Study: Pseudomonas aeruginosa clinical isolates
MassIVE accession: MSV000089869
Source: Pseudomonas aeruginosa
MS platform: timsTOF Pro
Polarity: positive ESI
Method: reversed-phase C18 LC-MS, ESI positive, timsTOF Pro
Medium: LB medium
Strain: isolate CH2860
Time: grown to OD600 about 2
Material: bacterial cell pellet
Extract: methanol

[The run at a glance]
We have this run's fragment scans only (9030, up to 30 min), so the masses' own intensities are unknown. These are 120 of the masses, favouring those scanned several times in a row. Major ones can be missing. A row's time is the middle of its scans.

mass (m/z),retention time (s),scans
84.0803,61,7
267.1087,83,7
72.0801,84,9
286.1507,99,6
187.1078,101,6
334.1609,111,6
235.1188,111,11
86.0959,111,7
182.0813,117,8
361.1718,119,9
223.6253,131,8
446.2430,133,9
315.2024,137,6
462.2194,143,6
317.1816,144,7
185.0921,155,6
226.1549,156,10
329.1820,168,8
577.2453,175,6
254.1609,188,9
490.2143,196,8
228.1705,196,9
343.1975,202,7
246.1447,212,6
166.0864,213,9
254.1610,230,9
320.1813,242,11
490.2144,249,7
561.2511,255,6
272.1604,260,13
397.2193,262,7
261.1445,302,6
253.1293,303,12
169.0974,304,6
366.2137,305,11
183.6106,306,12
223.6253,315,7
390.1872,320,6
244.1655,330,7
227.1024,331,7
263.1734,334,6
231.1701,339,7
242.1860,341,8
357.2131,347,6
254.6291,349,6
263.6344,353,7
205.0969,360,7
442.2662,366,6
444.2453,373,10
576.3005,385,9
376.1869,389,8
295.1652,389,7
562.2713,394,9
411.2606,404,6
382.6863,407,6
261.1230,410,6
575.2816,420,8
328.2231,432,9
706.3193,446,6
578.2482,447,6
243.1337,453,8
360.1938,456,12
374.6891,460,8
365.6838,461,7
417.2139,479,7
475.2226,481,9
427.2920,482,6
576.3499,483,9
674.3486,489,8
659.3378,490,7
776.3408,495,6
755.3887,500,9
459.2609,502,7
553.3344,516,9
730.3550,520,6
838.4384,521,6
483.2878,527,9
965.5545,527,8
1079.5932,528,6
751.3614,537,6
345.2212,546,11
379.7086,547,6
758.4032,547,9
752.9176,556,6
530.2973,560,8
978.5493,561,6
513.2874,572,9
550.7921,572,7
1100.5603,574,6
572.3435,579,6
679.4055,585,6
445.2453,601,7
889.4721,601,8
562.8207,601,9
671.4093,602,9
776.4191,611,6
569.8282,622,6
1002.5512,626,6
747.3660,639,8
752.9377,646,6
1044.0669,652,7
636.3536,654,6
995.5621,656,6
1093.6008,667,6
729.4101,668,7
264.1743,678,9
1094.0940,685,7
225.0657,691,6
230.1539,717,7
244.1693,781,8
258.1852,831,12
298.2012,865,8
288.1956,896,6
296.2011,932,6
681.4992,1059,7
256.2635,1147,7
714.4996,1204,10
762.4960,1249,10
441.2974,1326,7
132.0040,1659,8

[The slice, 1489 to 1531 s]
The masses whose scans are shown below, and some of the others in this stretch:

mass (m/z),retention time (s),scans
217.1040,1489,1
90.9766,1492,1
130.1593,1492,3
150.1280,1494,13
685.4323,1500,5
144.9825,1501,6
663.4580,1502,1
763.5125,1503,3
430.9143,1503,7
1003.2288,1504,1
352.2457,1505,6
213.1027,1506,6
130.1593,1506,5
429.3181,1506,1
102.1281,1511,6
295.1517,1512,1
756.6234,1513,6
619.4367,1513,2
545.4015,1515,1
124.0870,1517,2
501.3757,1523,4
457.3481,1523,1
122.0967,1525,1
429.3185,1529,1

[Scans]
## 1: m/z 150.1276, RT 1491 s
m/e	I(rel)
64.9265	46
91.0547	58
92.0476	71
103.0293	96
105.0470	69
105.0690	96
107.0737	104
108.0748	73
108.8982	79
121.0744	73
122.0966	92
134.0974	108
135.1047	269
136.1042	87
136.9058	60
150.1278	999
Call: Composition C10H16N+; not identified further. (p = 0.98).
Peak formulas, by exact mass:
- m/z 91.0547 C7H7+ (loss of C3H9N)
- m/z 105.0690 C8H9+ (loss of C2H7N)
- m/z 107.0737 C7H9N+•
- m/z 122.0966 C8H12N+ (loss of C2H4)
- m/z 134.0974 C9H12N+ (loss of CH4)
- m/z 135.1047 C9H13N+•
- m/z 150.1278 precursor

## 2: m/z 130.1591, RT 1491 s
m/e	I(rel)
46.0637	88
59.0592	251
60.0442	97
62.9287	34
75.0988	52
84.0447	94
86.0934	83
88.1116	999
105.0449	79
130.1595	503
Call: Composition C8H20N+; not identified further. (p = 0.99).
Peak formulas, by exact mass:
- m/z 88.1116 C5H14N+ (loss of C3H6)
- m/z 130.1595 precursor

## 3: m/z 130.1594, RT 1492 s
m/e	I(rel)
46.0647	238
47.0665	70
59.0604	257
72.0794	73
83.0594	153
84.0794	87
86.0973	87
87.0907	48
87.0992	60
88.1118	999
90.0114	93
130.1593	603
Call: Composition C8H20N+; not identified further. (p = 0.99). Likely class: Organonitrogen compounds.
Peak formulas, by exact mass:
- m/z 46.0647 C2H8N+ (loss of C6H12)
- m/z 86.0973 C5H12N+ (loss of C3H8)
- m/z 88.1118 C5H14N+ (loss of C3H6)
- m/z 130.1593 precursor

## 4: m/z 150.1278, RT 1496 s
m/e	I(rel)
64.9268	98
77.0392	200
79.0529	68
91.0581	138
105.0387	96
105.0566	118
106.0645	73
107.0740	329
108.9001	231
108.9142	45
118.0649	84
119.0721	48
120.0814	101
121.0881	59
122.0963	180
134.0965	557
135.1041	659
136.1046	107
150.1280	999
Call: Composition C10H16N+; not identified further. (p = 0.99).
Peak formulas, by exact mass:
- m/z 77.0392 C6H5+ (loss of C4H11N)
- m/z 106.0645 C7H8N+ (loss of C3H8)
- m/z 107.0740 C7H9N+•
- m/z 120.0814 C8H10N+ (loss of C2H6)
- m/z 122.0963 C8H12N+ (loss of C2H4)
- m/z 134.0965 C9H12N+ (loss of CH4)
- m/z 135.1041 C9H13N+•
- m/z 150.1280 precursor

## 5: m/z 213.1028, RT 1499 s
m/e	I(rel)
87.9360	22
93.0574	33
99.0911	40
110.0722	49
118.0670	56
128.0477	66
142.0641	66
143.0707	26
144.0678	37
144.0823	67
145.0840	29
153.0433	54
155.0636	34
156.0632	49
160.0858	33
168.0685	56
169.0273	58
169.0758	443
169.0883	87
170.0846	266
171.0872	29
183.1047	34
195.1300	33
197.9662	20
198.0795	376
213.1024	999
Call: C13H12N2O, [M+H]+: Harmine or an isomer (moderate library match). COc1ccc2c(c1)[nH]c1c(C)nccc12.
Peak formulas, by exact mass:
- m/z 168.0685 C11H8N2+•
- m/z 169.0758 C11H9N2+ (loss of C2H4O)
- m/z 170.0846 C11H10N2+•
- m/z 198.0795 C12H10N2O+•
- m/z 213.1024 precursor

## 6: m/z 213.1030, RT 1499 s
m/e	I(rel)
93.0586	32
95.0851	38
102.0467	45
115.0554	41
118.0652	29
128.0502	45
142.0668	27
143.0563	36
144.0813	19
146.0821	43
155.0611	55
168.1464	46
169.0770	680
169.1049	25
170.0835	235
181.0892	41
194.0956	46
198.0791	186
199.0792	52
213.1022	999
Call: Tentative: Harmine (C13H12N2O, [M+H]+), COc1ccc2c(c1)[nH]c1c(C)nccc12, or a close isomer.
Peak formulas, by exact mass:
- m/z 118.0652 C8H8N+ (loss of C5H5NO)
- m/z 128.0502 C9H6N+ (loss of C4H7NO)
- m/z 144.0813 C10H10N+ (loss of C3H3NO)
- m/z 155.0611 C10H7N2+ (loss of C3H6O)
- m/z 169.0770 C11H9N2+ (loss of C2H4O)
- m/z 170.0835 C11H10N2+•
- m/z 198.0791 C12H10N2O+•
- m/z 213.1022 precursor

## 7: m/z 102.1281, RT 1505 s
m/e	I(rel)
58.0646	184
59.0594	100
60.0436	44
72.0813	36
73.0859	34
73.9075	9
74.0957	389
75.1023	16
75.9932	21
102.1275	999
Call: [M+H]+ of C6H15N, probably Triethylamine, CCN(CC)CC. (p = 0.72).
Peak formulas, by exact mass:
- m/z 58.0646 C3H8N+ (loss of C3H8)
- m/z 72.0813 C4H10N+ (loss of C2H6)
- m/z 74.0957 C4H12N+ (loss of C2H4)
- m/z 102.1275 precursor
Chance of each structure for C6H15N [M+H]+:
- Triethylamine, CCN(CC)CC: 0.72
- none of these: 0.28

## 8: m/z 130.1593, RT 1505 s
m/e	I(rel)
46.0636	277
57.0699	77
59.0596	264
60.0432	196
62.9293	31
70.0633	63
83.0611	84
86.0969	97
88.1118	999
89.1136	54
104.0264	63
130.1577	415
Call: Composition C8H20N+; not identified further. (p = 0.99). Likely class: Organonitrogen compounds.
Peak formulas, by exact mass:
- m/z 57.0699 C4H9+ (loss of C4H11N)
- m/z 86.0969 C5H12N+ (loss of C3H8)
- m/z 88.1118 C5H14N+ (loss of C3H6)
- m/z 130.1577 precursor

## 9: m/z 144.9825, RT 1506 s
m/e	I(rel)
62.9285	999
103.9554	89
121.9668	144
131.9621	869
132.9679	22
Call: Likely inorganic or metal-containing ion. (p = 0.80)

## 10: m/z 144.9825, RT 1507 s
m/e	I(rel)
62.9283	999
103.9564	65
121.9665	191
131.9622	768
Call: Likely inorganic or metal-containing ion. (p = 0.80)

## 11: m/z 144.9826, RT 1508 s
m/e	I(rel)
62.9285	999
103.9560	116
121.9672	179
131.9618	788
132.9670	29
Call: Likely inorganic or metal-containing ion. (p = 0.80)

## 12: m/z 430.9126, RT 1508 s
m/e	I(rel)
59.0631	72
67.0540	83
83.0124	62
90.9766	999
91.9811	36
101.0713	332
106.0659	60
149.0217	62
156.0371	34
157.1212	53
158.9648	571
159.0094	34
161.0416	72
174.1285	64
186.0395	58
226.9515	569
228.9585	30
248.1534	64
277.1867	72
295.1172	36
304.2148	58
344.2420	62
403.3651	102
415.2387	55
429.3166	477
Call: Likely salt cluster ion. (p = 0.80)

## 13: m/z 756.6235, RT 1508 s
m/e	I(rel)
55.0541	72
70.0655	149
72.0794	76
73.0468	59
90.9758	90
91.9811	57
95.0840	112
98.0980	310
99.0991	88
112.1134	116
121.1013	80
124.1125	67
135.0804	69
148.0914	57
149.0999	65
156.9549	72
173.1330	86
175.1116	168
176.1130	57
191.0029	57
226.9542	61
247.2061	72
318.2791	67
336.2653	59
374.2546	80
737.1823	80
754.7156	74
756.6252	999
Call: Small ions: 173.1330 C13H17+, 124.1125 C8H14N+, 121.1013 C9H13+, 70.0655 C4H8N+, 55.0541 C4H7+.

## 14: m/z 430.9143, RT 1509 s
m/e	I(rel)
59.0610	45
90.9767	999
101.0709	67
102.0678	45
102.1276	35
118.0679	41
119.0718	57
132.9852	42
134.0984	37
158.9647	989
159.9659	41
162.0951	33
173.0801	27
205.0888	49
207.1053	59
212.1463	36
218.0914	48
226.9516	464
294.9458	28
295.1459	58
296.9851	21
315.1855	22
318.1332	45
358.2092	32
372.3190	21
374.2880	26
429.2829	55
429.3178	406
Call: Likely salt cluster ion. (p = 0.84)

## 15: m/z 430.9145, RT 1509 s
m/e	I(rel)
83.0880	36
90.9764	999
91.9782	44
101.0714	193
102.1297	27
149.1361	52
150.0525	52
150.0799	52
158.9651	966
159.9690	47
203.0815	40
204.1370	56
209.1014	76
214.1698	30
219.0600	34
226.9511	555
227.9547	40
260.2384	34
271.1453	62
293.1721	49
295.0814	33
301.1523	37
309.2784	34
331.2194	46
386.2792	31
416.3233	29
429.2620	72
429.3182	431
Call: Likely salt cluster ion. (p = 0.84)

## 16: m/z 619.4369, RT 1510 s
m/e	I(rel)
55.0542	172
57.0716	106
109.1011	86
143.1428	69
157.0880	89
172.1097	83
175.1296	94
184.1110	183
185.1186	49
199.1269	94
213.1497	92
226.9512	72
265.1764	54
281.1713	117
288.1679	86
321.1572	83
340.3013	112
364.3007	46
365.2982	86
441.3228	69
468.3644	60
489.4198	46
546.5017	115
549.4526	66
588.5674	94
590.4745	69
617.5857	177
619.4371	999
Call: Small ions: 109.1011 C8H13+, 55.0542 C4H7+.

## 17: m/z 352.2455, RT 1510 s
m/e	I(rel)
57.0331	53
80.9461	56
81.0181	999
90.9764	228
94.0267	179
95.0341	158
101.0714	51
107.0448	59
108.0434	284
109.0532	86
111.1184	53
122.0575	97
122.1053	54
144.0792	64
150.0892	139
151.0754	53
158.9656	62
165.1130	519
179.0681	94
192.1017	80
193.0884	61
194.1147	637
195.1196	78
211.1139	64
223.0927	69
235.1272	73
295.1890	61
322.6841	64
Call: Likely formula C18H35NO4 ([M+Na]+, ion C18H35NNaO4+). (p = 0.72).
Peak formulas, by exact mass:
- m/z 57.0331 C3H5O+
- m/z 94.0267 C3H5NNaO+
- m/z 95.0341 C2H7O4+
- m/z 122.0575 C5H9NNaO+
- m/z 150.0892 C7H13NNaO+
- m/z 151.0754 C9H11O2+
- m/z 165.1130 C7H17O4+
- m/z 179.0681 C8H12NaO3+
- m/z 194.1147 C9H17NNaO2+
- m/z 295.1890 C15H28NaO4+ (loss of C3H7N)
Chance of each structure for C18H35NO4 [M+Na]+:
- CCCCCCCCC1OOC(CCCCCCCC(N)=O)O1 (in silico): 0.19
- none of these: 0.81

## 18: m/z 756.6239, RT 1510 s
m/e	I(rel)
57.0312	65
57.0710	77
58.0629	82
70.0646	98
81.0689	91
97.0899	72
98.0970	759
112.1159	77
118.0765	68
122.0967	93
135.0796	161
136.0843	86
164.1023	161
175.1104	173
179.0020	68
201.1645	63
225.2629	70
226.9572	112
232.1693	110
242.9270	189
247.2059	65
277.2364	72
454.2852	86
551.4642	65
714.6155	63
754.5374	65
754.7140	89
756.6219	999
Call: Small ions: 122.0967 C8H12N+, 98.0970 C6H12N+, 70.0646 C4H8N+.

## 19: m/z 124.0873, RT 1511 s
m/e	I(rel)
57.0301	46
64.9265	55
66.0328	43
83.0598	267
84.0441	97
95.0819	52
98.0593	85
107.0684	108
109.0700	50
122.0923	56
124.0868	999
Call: Ion formula probably C6H10N3+. This scan alone may not settle the call.

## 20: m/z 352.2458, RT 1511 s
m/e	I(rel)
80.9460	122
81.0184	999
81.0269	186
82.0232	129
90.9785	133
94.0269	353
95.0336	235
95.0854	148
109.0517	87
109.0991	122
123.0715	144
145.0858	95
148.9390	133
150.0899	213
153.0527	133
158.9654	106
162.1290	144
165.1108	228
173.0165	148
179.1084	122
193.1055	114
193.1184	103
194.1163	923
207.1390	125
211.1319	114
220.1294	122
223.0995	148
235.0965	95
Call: Likely formula C18H35NO4 ([M+Na]+, ion C18H35NNaO4+). This scan alone may not settle the call. (p = 0.72).
Peak formulas, by exact mass:
- m/z 94.0269 C3H5NNaO+
- m/z 95.0336 C2H7O4+
- m/z 95.0854 C7H11+
- m/z 145.0858 C7H13O3+
- m/z 150.0899 C7H13NNaO+
- m/z 153.0527 C6H10NaO3+
- m/z 194.1163 C9H17NNaO2+
Chance of each structure for C18H35NO4 [M+Na]+:
- CCCCCCCCC1OOC(CCCCCCCC(N)=O)O1 (in silico): 0.14
- none of these: 0.86

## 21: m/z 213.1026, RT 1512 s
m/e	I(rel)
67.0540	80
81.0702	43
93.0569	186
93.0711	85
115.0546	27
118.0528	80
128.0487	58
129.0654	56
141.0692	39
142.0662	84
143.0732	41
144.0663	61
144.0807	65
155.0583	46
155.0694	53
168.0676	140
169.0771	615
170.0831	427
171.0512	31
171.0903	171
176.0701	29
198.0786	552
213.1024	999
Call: Likely formula C13H12N2O ([M+H]+, ion C13H13N2O+). This scan alone may not settle the call. (p = 0.88).
Peak formulas, by exact mass:
- m/z 67.0540 C5H7+
- m/z 81.0702 C6H9+
- m/z 93.0569 C6H7N+•
- m/z 115.0546 C9H7+ (loss of C4H6N2O)
- m/z 118.0528 C7H6N2+•
- m/z 128.0487 C9H6N+ (loss of C4H7NO)
- m/z 141.0692 C11H9+ (loss of C2H4N2O)
- m/z 142.0662 C10H8N+ (loss of C3H5NO)
- m/z 144.0807 C10H10N+ (loss of C3H3NO)
- m/z 168.0676 C11H8N2+•
- m/z 169.0771 C11H9N2+ (loss of C2H4O)
- m/z 170.0831 C11H10N2+•
- m/z 198.0786 C12H10N2O+•
- m/z 213.1024 precursor
Chance of each structure for C13H12N2O [M+H]+:
- Harmine, COc1ccc2c(c1)[nH]c1c(C)nccc12: 0.39
- 6-Methoxyharman, COc1ccc2[nH]c3c(C)nccc3c2c1: 0.12
- 7-methoxy-1-methyl-2H-pyrido[3,4-b]indole, COc1ccc2c3cc[nH]c(C)c-3nc2c1: 0.04
- none of these: 0.45

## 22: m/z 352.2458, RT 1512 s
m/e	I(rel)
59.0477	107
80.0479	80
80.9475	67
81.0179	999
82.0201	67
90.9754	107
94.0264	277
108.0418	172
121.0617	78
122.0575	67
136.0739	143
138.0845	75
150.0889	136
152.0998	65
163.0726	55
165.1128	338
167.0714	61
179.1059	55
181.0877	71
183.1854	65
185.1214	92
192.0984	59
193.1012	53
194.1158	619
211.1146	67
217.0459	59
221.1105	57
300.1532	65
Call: Likely formula C18H35NO4 ([M+Na]+, ion C18H35NNaO4+). (p = 0.73).
Peak formulas, by exact mass:
- m/z 80.0479 C3H7NNa+
- m/z 94.0264 C3H5NNaO+
- m/z 108.0418 C4H7NNaO+
- m/z 121.0617 C6H10NaO+
- m/z 122.0575 C5H9NNaO+
- m/z 136.0739 C6H11NNaO+
- m/z 150.0889 C7H13NNaO+
- m/z 163.0726 C8H12NaO2+
- m/z 165.1128 C7H17O4+
- m/z 167.0714 C9H11O3+
- m/z 179.1059 C11H15O2+
- m/z 194.1158 C9H17NNaO2+
Chance of each structure for C18H35NO4 [M+Na]+:
- CCCCCCCCC1OOC(CCCCCCCC(N)=O)O1 (in silico): 0.19
- none of these: 0.81

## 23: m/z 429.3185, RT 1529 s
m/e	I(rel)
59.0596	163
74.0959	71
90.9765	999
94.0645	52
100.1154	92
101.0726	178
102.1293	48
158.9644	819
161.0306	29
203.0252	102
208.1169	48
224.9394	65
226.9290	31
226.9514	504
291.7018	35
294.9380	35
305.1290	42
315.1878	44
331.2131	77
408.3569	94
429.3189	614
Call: Small ions: 94.0645 C6H8N+, 74.0959 C4H12N+.

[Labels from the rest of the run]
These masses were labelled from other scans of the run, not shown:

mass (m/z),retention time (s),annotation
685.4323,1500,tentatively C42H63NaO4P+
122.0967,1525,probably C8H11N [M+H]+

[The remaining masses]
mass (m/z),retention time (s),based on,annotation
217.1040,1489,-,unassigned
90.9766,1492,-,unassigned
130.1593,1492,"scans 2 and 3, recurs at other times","C8H20N+ (perhaps background, or a peak's tail)"
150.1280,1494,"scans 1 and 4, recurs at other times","C10H16N+ (perhaps background, or a peak's tail)"
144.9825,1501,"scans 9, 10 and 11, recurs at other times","probably an inorganic or metal-containing ion (perhaps background, or a peak's tail)"
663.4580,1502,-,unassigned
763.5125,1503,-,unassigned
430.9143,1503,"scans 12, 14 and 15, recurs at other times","probably a salt cluster ion (perhaps background, or a peak's tail)"
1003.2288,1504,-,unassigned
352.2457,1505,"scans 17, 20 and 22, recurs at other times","probably C18H35NO4 [M+Na]+ (perhaps background, or a peak's tail)"
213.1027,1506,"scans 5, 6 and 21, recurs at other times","tentatively Harmine or an isomer, C13H12N2O [M+H]+ (perhaps background, or a peak's tail)"
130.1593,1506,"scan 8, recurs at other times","C8H20N+ (perhaps background, or a peak's tail)"
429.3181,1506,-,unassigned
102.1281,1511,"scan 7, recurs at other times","likely Triethylamine, C6H15N [M+H]+, usually a lab contaminant (perhaps background, or a peak's tail)"
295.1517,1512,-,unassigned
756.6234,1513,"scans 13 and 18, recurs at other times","unassigned (perhaps background, or a peak's tail)"
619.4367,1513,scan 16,unassigned
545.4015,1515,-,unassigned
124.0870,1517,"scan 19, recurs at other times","tentatively C6H10N3+ (perhaps background, or a peak's tail)"
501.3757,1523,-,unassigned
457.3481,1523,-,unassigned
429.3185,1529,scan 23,unassigned